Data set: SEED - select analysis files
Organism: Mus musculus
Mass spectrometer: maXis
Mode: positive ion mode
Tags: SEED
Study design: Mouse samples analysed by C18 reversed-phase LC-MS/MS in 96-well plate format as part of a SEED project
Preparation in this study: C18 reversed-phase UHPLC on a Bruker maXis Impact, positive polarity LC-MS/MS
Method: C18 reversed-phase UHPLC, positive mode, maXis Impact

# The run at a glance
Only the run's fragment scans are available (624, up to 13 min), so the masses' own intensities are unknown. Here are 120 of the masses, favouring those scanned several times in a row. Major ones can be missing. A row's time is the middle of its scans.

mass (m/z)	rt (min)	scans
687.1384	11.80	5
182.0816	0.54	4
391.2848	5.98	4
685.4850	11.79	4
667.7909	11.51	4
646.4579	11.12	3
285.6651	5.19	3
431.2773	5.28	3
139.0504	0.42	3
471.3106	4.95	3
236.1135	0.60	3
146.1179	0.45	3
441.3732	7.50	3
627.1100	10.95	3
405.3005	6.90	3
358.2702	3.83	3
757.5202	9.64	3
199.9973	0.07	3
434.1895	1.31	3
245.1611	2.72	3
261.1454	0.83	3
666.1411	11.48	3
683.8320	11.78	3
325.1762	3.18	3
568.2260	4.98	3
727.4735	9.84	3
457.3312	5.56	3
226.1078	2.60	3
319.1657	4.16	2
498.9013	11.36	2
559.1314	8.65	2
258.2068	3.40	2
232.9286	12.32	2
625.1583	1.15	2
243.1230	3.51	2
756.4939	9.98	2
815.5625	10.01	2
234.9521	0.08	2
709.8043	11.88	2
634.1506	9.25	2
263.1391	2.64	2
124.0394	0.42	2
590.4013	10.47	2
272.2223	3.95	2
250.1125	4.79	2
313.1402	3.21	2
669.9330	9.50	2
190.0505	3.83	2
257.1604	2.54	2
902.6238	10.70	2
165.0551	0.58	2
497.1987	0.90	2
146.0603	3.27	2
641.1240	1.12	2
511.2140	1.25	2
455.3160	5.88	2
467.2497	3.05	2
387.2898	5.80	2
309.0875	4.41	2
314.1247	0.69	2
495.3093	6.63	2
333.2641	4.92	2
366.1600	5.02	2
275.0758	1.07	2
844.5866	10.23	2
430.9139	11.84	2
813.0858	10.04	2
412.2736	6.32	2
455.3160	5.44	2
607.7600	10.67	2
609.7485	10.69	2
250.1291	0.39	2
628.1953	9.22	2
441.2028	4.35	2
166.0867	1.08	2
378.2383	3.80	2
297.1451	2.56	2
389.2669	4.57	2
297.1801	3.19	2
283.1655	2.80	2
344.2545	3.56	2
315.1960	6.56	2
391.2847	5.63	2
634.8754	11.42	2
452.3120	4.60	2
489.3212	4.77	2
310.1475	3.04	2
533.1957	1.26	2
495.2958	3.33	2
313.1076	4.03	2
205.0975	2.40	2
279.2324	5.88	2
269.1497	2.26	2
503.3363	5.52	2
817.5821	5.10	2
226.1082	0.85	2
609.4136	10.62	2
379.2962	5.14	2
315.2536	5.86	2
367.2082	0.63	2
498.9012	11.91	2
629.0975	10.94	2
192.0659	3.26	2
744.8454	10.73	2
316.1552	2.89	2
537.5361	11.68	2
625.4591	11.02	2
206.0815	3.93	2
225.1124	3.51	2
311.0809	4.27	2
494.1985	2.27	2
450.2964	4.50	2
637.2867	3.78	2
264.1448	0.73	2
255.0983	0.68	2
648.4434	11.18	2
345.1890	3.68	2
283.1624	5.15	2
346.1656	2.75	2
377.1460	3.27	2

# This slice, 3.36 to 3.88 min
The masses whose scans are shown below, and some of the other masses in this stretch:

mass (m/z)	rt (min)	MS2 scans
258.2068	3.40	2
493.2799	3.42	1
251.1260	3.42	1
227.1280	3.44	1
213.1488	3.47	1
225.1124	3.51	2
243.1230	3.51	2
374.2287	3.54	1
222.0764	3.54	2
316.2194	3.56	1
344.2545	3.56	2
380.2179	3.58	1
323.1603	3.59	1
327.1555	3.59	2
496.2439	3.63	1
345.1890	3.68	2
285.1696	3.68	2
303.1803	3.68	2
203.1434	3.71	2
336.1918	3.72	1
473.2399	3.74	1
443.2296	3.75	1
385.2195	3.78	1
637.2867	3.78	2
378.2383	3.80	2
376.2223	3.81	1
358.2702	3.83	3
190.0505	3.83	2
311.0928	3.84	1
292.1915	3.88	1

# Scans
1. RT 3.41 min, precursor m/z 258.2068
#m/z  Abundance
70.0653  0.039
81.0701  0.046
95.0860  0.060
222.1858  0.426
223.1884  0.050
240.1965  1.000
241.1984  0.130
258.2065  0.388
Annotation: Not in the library, but it fragments like swainsonine (OC1CN2CCCC(O)C2C1O) offset by +84.0939 = +C6H12. That gives C14H27NO3 ([M+H]+). Treat the relationship as a lead only.
Peak formulas, by exact mass: 70.0653 C4H8N+ | 81.0701 C6H9+ | 222.1858 C14H24NO+ | 240.1965 C14H26NO2+ | 258.2065 C14H28NO3+ (precursor)

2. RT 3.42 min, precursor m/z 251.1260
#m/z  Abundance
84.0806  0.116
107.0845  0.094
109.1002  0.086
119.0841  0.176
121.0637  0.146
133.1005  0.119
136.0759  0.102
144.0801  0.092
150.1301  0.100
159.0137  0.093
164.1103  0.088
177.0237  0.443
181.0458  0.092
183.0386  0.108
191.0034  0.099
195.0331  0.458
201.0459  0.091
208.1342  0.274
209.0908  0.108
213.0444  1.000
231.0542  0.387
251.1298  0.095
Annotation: Precursor loses C5H8O4 to 119.0841. Fragments with one fitting formula: 84.0806 C5H10N+.

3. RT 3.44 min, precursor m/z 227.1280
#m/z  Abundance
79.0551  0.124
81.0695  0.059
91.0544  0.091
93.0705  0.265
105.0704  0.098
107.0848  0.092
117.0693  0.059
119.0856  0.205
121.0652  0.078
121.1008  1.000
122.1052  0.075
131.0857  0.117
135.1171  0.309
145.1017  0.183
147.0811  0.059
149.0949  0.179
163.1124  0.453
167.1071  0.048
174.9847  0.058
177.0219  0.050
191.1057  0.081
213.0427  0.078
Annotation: C12H19O4+; most likely C12H18O4 as [M+H]+. No structure assigned. Confidence 0.92.
Peak formulas, by exact mass: 79.0551 C6H7+ | 81.0695 C6H9+ | 91.0544 C7H7+ | 93.0705 C7H9+ | 105.0704 C8H9+ | 107.0848 C8H11+ | 117.0693 C9H9+ | 119.0856 C9H11+ | 121.0652 C8H9O+ | 121.1008 C9H13+ | 131.0857 C10H11+ | 135.1171 C10H15+ | 145.1017 C11H13+ | 147.0811 C10H11O+ | 163.1124 C11H15O+ | 167.1071 C10H15O2+
Chance of each structure for C12H18O4 [M+H]+: 12-hydroxyjasmonic acid, O=C(O)CC1CCC(=O)C1CC=CCCO, p=0.16 | 5-[4-(5-oxooxolan-2-yl)butyl]oxolan-2-one, O=C1CCC(CCCCC2CCC(=O)O2)O1, p=0.10 | 3-(2-oxo-1-oxaspiro[4.5]decan-4-yl)propanoic acid, O=C(O)CCC1CC(=O)OC12CCCCC2, p=0.03 | none of these, p=0.71

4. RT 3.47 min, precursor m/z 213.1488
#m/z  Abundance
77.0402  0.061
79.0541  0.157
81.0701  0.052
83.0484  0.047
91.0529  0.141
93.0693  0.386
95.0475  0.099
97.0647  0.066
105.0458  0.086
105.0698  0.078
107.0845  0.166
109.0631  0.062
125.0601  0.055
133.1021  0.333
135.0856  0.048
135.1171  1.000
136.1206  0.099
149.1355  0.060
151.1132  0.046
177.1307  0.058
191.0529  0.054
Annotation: Fragments with one fitting formula: 135.1171 C10H15+, 125.0601 C7H9O2+, 97.0647 C6H9O+, 93.0693 C7H9+, 81.0701 C6H9+, 79.0541 C6H7+.

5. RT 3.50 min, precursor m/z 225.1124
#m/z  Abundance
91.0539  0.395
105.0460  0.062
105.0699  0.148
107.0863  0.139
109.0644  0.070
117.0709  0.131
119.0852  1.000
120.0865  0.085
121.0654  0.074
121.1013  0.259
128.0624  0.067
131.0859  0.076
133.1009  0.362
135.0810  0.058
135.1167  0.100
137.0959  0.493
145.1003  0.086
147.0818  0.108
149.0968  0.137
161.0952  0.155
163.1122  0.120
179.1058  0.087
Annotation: The ion is C12H17O4+. Confidence 1.00.
Peak formulas, by exact mass: 91.0539 C7H7+ | 105.0699 C8H9+ | 107.0863 C8H11+ | 109.0644 C7H9O+ | 117.0709 C9H9+ | 119.0852 C9H11+ | 121.0654 C8H9O+ | 121.1013 C9H13+ | 131.0859 C10H11+ | 133.1009 C10H13+ | 135.0810 C9H11O+ | 135.1167 C10H15+ | 137.0959 C9H13O+ | 145.1003 C11H13+ | 149.0968 C10H13O+ | 161.0952 C11H13O+ | 163.1122 C11H15O+ | 179.1058 C11H15O2+

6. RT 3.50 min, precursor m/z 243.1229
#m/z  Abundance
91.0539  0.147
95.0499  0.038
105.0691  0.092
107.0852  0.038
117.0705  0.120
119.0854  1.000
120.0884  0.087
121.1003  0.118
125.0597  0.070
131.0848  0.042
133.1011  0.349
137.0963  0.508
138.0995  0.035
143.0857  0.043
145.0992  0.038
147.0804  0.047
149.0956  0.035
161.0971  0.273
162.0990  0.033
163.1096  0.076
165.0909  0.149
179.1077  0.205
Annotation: C12H19O5+; most likely C12H18O5 as [M+H]+. No structure assigned. Confidence 0.97.
Peak formulas, by exact mass: 91.0539 C7H7+ | 105.0691 C8H9+ | 117.0705 C9H9+ | 119.0854 C9H11+ | 121.1003 C9H13+ | 125.0597 C7H9O2+ | 131.0848 C10H11+ | 133.1011 C10H13+ | 137.0963 C9H13O+ | 143.0857 C11H11+ | 147.0804 C10H11O+ | 161.0971 C11H13O+ | 165.0909 C10H13O2+ | 179.1077 C11H15O2+

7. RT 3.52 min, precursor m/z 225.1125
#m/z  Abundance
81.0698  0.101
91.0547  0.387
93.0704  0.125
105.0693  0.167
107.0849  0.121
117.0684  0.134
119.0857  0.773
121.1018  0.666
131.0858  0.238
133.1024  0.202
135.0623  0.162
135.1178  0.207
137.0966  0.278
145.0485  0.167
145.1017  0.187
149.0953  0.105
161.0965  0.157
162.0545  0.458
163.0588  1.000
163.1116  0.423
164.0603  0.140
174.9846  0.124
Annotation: Comes out with scan 6, and together they fit one molecule, C12H18O5, as [M+H]+ there and [M+H-H2O]+ here. That would make the ion C12H17O4+.
Peak formulas, by exact mass: 81.0698 C6H9+ | 91.0547 C7H7+ | 93.0704 C7H9+ | 105.0693 C8H9+ | 107.0849 C8H11+ | 119.0857 C9H11+ | 121.1018 C9H13+ | 131.0858 C10H11+ | 135.1178 C10H15+ | 137.0966 C9H13O+ | 145.1017 C11H13+ | 149.0953 C10H13O+ | 161.0965 C11H13O+ | 163.1116 C11H15O+

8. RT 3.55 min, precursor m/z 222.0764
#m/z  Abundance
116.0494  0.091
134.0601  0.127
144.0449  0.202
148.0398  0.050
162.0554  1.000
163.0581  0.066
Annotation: C11H12NO4+; most likely C11H11NO4 as [M+H]+. No structure assigned. Confidence 0.98. Class: Indoles and derivatives.
Peak formulas, by exact mass: 116.0494 C8H6N+ | 134.0601 C8H8NO+ | 144.0449 C9H6NO+ | 148.0398 C8H6NO2+ | 162.0554 C9H8NO2+
Chance of each structure for C11H11NO4 [M+H]+: 3,5-dihydroxy-3-(2-oxopropyl)-1H-indol-2-one, CC(=O)CC1(O)C(=O)Nc2ccc(O)cc21, p=0.22 | Methyl 5-hydroxyoxindole-3-acetate, COC(=O)CC1C(=O)Nc2ccc(O)cc21, p=0.16 | (7-hydroxy-2-oxo-3,4-dihydro-1H-quinolin-3-yl) acetate, CC(=O)OC1Cc2ccc(O)cc2NC1=O, p=0.03 | none of these, p=0.59

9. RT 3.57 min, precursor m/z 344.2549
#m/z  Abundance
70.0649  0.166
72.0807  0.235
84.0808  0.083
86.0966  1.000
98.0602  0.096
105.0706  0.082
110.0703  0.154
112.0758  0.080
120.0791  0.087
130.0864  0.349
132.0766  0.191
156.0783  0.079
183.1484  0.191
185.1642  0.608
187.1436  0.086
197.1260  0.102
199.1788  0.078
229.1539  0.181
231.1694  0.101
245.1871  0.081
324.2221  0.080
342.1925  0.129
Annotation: Best ion formula, uncertain: C17H34N3O4+. Confidence 0.79.
Peak formulas, by exact mass: 70.0649 C4H8N+ | 72.0807 C4H10N+ | 84.0808 C5H10N+ | 86.0966 C5H12N+ | 98.0602 C5H8NO+ | 105.0706 C8H9+ | 112.0758 C6H10NO+ | 130.0864 C6H12NO2+ | 132.0766 C4H10N3O2+ | 183.1484 C10H19N2O+ | 185.1642 C10H21N2O+ | 187.1436 C9H19N2O2+ | 229.1539 C11H21N2O3+ | 231.1694 C11H23N2O3+
Chance of each structure for C17H33N3O4 [M+H]+: Leu-Val-Ile, CCC(C)C(NC(=O)C(NC(=O)C(N)CC(C)C)C(C)C)C(=O)O, p=0.07 | Ile-Val-Leu, CCC(C)C(N)C(=O)NC(C(=O)NC(CC(C)C)C(=O)O)C(C)C, p=0.07 | Leu-Val-Leu, CC(C)CC(N)C(=O)NC(C(=O)NC(CC(C)C)C(=O)O)C(C)C, p=0.04 | Ile-Ile-Val, CCC(C)C(N)C(=O)NC(C(=O)NC(C(=O)O)C(C)C)C(C)CC, p=0.03 | none of these, p=0.79

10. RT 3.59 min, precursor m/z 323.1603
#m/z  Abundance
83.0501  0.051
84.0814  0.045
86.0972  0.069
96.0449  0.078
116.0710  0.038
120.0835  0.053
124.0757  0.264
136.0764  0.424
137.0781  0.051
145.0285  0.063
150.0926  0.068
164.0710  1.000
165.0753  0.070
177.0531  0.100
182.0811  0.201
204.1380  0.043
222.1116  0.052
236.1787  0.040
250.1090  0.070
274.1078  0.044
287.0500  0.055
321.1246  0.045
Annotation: Best ion formula, uncertain: C16H23N2O5+. Confidence 0.79.
Peak formulas, by exact mass: 83.0501 C5H7O+ | 84.0814 C5H10N+ | 86.0972 C5H12N+ | 96.0449 C5H6NO+ | 124.0757 C7H10NO+ | 136.0764 C8H10NO+ | 145.0285 C9H5O2+ | 164.0710 C9H10NO2+ | 182.0811 C9H12NO3+ | 204.1380 C13H18NO+ | 222.1116 C12H16NO3+ | 274.1078 C15H16NO4+

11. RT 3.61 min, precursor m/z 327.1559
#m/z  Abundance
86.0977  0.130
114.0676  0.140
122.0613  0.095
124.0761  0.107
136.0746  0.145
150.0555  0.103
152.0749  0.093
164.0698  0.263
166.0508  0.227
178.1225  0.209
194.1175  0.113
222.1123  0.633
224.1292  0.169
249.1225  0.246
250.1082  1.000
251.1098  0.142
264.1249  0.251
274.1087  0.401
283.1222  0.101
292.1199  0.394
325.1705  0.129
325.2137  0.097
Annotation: Best ion formula, uncertain: C15H23N2O6+. Confidence 0.52.
Peak formulas, by exact mass: 124.0761 C7H10NO+ | 150.0555 C8H8NO2+ | 164.0698 C9H10NO2+ | 166.0508 C8H8NO3+ | 178.1225 C11H16NO+ | 194.1175 C11H16NO2+ | 222.1123 C12H16NO3+ | 224.1292 C12H18NO3+ | 250.1082 C13H16NO4+

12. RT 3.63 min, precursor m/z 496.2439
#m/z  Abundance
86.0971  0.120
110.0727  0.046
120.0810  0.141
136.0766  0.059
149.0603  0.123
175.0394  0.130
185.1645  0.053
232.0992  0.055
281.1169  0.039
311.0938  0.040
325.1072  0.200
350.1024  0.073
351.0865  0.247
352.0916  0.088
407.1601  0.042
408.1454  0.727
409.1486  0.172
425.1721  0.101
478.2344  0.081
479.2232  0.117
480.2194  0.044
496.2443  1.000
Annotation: C27H34N3O6+; most likely C27H33N3O6 as [M+H]+. No structure assigned. Confidence 0.93.
Peak formulas, by exact mass: 86.0971 C5H12N+ | 120.0810 C8H10N+ | 136.0766 C8H10NO+ | 149.0603 C9H9O2+ | 175.0394 C10H7O3+ | 185.1645 C10H21N2O+ | 281.1169 C18H17O3+ | 325.1072 C19H17O5+ | 350.1024 C20H16NO5+ | 351.0865 C20H15O6+ | 407.1601 C23H23N2O5+ | 408.1454 C23H22NO6+ | 425.1721 C23H25N2O6+ | 478.2344 C27H32N3O5+ | 496.2443 C27H34N3O6+ (precursor)
Chance of each structure for C27H33N3O6 [M+H]+: COc1ccc2cc1Oc1cc(cc(OC)c1O)C=CC(=O)NCCCCNCCCNC(=O)C=C2, p=0.07 | COc1cc2ccc1Oc1cc(cc(OC)c1O)C=CC(=O)NCCCCNCCCNC(=O)C=C2 (in silico), p=0.05 | COc1c2ccc(c1OC)Oc1cc(ccc1O)C=CC(=O)NCCCNCCCCNC(=O)C=C2, p=0.04 | none of these, p=0.84

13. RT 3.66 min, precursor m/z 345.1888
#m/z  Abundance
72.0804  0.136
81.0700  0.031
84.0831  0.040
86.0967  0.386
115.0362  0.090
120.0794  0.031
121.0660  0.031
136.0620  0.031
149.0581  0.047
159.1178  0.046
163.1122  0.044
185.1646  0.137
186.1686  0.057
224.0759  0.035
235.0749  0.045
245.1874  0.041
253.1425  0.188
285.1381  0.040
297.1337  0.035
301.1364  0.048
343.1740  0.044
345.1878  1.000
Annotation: Fragments with one fitting formula: 163.1122 C11H15O+, 136.0620 C5H6N5+, 86.0967 C5H12N+, 81.0700 C6H9+, 72.0804 C4H10N+. Often a marker: 86.0967 (leucine or isoleucine immonium); isomers are possible.

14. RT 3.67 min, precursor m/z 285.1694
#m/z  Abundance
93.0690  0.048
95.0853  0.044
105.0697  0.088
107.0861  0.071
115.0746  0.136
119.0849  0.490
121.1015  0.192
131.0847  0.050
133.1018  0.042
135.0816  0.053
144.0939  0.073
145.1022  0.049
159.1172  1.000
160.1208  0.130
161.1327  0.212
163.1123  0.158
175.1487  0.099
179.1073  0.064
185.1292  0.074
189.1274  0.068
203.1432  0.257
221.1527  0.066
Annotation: The ion is C15H25O5+. Confidence 1.00.
Peak formulas, by exact mass: 93.0690 C7H9+ | 95.0853 C7H11+ | 105.0697 C8H9+ | 107.0861 C8H11+ | 115.0746 C6H11O2+ | 119.0849 C9H11+ | 121.1015 C9H13+ | 131.0847 C10H11+ | 133.1018 C10H13+ | 159.1172 C12H15+ | 161.1327 C12H17+ | 163.1123 C11H15O+ | 175.1487 C13H19+ | 179.1073 C11H15O2+ | 189.1274 C13H17O+ | 203.1432 C14H19O+ | 221.1527 C14H21O2+

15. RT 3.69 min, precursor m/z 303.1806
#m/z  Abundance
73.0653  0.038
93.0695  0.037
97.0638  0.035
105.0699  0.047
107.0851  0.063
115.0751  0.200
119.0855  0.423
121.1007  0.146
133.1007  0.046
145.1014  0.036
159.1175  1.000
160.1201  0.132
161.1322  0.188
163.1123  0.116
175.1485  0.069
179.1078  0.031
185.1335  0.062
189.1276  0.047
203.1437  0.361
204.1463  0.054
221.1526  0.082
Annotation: C15H27O6+; most likely C15H26O6 as [M+H]+. No structure assigned. Confidence 0.70.
Peak formulas, by exact mass: 105.0699 C8H9+ | 107.0851 C8H11+ | 115.0751 C6H11O2+ | 119.0855 C9H11+ | 121.1007 C9H13+ | 133.1007 C10H13+ | 159.1175 C12H15+ | 161.1322 C12H17+ | 163.1123 C11H15O+ | 175.1485 C13H19+ | 185.1335 C14H17+ | 189.1276 C13H17O+ | 203.1437 C14H19O+

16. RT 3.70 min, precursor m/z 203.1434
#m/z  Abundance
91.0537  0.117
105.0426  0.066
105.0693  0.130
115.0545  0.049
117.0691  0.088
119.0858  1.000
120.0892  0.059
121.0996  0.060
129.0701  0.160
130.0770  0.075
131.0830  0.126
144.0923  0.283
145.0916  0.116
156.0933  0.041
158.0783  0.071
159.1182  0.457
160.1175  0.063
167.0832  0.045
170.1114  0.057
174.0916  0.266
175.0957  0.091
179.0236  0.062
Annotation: The ion is C14H19O+. This scan alone may not settle the call. Confidence 0.98.
Peak formulas, by exact mass: 91.0537 C7H7+ | 105.0693 C8H9+ | 115.0545 C9H7+ | 117.0691 C9H9+ | 119.0858 C9H11+ | 129.0701 C10H9+

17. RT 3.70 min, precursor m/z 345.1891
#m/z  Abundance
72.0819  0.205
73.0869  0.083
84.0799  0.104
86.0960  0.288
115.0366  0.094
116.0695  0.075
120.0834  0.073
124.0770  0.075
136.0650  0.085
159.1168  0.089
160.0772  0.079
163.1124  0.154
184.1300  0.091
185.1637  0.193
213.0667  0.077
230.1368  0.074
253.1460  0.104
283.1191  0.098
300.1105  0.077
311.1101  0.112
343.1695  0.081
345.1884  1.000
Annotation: Fragments with one fitting formula: 163.1124 C11H15O+, 159.1168 C12H15+, 86.0960 C5H12N+. Often a marker: 86.0960 (leucine or isoleucine immonium); isomers are possible.

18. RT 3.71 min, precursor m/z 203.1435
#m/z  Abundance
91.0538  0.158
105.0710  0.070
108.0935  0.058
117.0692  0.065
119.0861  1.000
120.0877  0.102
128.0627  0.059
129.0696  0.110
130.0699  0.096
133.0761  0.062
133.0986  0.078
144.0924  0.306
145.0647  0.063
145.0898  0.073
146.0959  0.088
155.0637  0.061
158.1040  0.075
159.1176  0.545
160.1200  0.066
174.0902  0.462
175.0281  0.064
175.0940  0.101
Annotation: The ion is C14H19O+. Confidence 1.00.
Peak formulas, by exact mass: 91.0538 C7H7+ | 117.0692 C9H9+ | 119.0861 C9H11+ | 129.0696 C10H9+ | 144.0924 C11H12+• | 145.0647 C10H9O+ | 159.1176 C12H15+

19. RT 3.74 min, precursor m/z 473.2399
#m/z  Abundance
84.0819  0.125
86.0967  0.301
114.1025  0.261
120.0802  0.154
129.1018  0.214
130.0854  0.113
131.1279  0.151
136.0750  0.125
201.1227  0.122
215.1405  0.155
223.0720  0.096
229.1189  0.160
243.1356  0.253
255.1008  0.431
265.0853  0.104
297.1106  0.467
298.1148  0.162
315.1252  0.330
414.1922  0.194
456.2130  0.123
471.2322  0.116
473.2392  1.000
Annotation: Best ion formula, uncertain: C24H33N4O6+. This spectrum alone may not be enough to confirm it. Confidence 0.64.
Peak formulas, by exact mass: 86.0967 C5H12N+ | 114.1025 C5H12N3+ | 120.0802 C8H10N+ | 129.1018 C6H13N2O+ | 136.0750 C8H10NO+ | 201.1227 C9H17N2O3+ | 223.0720 C10H11N2O4+ | 229.1189 C10H17N2O4+ | 255.1008 C16H15O3+ | 265.0853 C17H13O3+ | 297.1106 C16H15N3O3+• | 315.1252 C21H17NO2+• | 414.1922 C23H28NO6+ | 456.2130 C24H30N3O6+

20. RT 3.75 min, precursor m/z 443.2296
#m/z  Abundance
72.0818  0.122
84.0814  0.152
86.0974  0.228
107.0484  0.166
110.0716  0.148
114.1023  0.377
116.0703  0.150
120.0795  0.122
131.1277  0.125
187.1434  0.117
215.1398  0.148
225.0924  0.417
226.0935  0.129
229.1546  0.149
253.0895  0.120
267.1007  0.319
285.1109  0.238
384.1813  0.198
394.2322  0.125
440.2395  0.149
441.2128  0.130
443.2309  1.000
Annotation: Best ion formula, uncertain: C23H31N4O5+. Confidence 0.55.
Peak formulas, by exact mass: 72.0818 C4H10N+ | 84.0814 C5H10N+ | 86.0974 C5H12N+ | 107.0484 C7H7O+ | 110.0716 C5H8N3+ | 114.1023 C5H12N3+ | 116.0703 C5H10NO2+ | 187.1434 C9H19N2O2+ | 215.1398 C10H19N2O3+ | 229.1546 C11H21N2O3+ | 285.1109 C15H15N3O3+• | 384.1813 C22H26NO5+ | 443.2309 C23H31N4O5+ (precursor)

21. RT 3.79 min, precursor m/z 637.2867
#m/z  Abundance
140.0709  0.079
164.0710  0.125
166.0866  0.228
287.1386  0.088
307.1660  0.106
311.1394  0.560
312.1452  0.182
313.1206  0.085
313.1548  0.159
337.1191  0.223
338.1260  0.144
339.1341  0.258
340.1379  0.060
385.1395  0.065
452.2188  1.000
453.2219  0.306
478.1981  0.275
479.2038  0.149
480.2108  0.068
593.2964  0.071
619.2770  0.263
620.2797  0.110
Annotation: C33H41N4O9+; most likely C33H40N4O9 as [M+H]+. No structure assigned. Confidence 0.94.
Peak formulas, by exact mass: 140.0709 C7H10NO2+ | 164.0710 C9H10NO2+ | 166.0866 C9H12NO2+ | 287.1386 C16H19N2O3+ | 307.1660 C16H23N2O4+ | 311.1394 C18H19N2O3+ | 313.1548 C18H21N2O3+ | 337.1191 C19H17N2O4+ | 338.1260 C19H18N2O4+• | 339.1341 C19H19N2O4+ | 385.1395 C20H21N2O6+ | 452.2188 C25H30N3O5+ | 478.1981 C26H28N3O6+ | 479.2038 C23H31N2O9+ | 593.2964 C32H41N4O7+ | 619.2770 C33H39N4O8+
Chance of each structure for C33H40N4O9 [M+H]+: CC1=C(CCC(=O)O)C(=Cc2[nH]c(CC3NC(=O)C(C(O)CO)=C3C)c(C)c2CCC(=O)O)N=C1C=C1NC(=O)C(C)=C1CCO (in silico), p=0.06 | Cc1c(C=O)[nH]c(Cc2[nH]c3c(c2C)C(=O)C(C(=O)O)C3c2[nH]c(CC3NC(=O)C(CO)C3C)c(C)c2CCC(=O)O)c1CCO (in silico), p=0.04 | none of these, p=0.90

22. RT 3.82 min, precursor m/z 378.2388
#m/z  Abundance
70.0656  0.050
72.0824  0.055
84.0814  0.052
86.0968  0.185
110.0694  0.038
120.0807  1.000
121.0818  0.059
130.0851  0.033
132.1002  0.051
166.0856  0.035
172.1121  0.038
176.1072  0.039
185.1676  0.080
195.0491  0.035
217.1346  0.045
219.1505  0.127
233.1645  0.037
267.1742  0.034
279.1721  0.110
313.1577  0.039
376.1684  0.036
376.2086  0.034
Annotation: C20H32N3O4+; most likely C20H31N3O4 as [M+H]+. No structure assigned. Confidence 0.94.
Peak formulas, by exact mass: 70.0656 C4H8N+ | 84.0814 C5H10N+ | 86.0968 C5H12N+ | 120.0807 C8H10N+ | 217.1346 C13H17N2O+ | 279.1721 C18H21N3+•
Chance of each structure for C20H31N3O4 [M+H]+: Phe-Val-Ile, CCC(C)C(NC(=O)C(NC(=O)C(N)Cc1ccccc1)C(C)C)C(=O)O, p=0.05 | Phe-Leu-Val, CC(C)CC(NC(=O)C(N)Cc1ccccc1)C(=O)NC(C(=O)O)C(C)C, p=0.05 | Phe-Ile-Val, CCC(C)C(NC(=O)C(N)Cc1ccccc1)C(=O)NC(C(=O)O)C(C)C, p=0.04 | none of these, p=0.86

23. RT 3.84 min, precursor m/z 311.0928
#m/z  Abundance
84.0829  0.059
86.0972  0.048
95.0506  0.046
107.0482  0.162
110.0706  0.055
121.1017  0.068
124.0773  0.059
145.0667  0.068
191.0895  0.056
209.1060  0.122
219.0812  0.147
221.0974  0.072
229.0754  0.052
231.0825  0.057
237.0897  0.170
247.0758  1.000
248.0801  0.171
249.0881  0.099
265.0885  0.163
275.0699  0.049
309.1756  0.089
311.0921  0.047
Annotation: Precursor loses CH2O2 + H2O to 247.0758.

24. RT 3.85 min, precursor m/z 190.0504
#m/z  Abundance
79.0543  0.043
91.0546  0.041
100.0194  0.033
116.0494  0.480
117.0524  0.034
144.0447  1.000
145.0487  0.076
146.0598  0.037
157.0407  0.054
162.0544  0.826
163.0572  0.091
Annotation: Likely Kynurenic acid, O=C(O)c1cc(=O)c2ccccc2[nH]1 (C10H7NO3, [M+H]+). Confidence 0.77. Class: Quinolines and derivatives.
Peak formulas, by exact mass: 91.0546 C7H7+ | 116.0494 C8H6N+ | 144.0447 C9H6NO+ | 162.0544 C9H8NO2+
Chance of each structure for C10H7NO3 [M+H]+: Kynurenic acid, O=C(O)c1cc(=O)c2ccccc2[nH]1, p=0.77 | 8-hydroxy-2-quinolinecarboxylic acid, O=C(O)c1ccc2cccc(O)c2n1, p=0.05 | none of these, p=0.18

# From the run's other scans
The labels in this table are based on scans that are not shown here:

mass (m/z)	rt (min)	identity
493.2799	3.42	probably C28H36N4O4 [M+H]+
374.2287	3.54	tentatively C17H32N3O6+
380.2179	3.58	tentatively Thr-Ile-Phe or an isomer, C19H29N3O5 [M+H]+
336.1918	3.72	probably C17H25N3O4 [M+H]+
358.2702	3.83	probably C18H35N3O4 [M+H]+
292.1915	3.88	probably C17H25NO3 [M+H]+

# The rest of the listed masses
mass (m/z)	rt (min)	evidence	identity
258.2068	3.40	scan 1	probably C14H27NO3 [M+H]+
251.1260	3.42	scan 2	unknown
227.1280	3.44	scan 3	probably C12H18O4 [M+H]+
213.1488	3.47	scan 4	unknown
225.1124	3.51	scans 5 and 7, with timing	probably [M+H-H2O]+ of the molecule that gives 243.1230 (C12H18O5)
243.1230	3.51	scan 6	probably C12H18O5 [M+H]+
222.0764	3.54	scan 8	probably C11H11NO4 [M+H]+
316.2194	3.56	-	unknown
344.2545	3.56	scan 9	tentatively C17H34N3O4+
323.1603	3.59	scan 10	tentatively C16H23N2O5+
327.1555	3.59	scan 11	tentatively C15H23N2O6+
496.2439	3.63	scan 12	probably C27H33N3O6 [M+H]+
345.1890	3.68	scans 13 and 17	unknown
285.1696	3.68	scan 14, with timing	probably [M+H-H2O]+ of the molecule that gives 303.1803 (C15H26O6)
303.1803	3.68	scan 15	probably C15H26O6 [M+H]+
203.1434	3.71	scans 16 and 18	probably C14H19O+
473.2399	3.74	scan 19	tentatively C24H33N4O6+
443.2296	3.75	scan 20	tentatively C23H31N4O5+
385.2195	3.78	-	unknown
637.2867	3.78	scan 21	probably C33H40N4O9 [M+H]+
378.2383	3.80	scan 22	probably C20H31N3O4 [M+H]+
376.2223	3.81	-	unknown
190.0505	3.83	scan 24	likely Kynurenic acid, C10H7NO3 [M+H]+
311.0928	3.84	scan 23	unknown

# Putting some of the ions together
- At 3.51 min, 2 masses probably come from one molecule, C12H18O5: 243.1230 [M+H]+ and 225.1124 [M+H-H2O]+.
- At 3.68 min, 2 masses probably come from one molecule, C15H26O6: 303.1803 [M+H]+ and 285.1696 [M+H-H2O]+.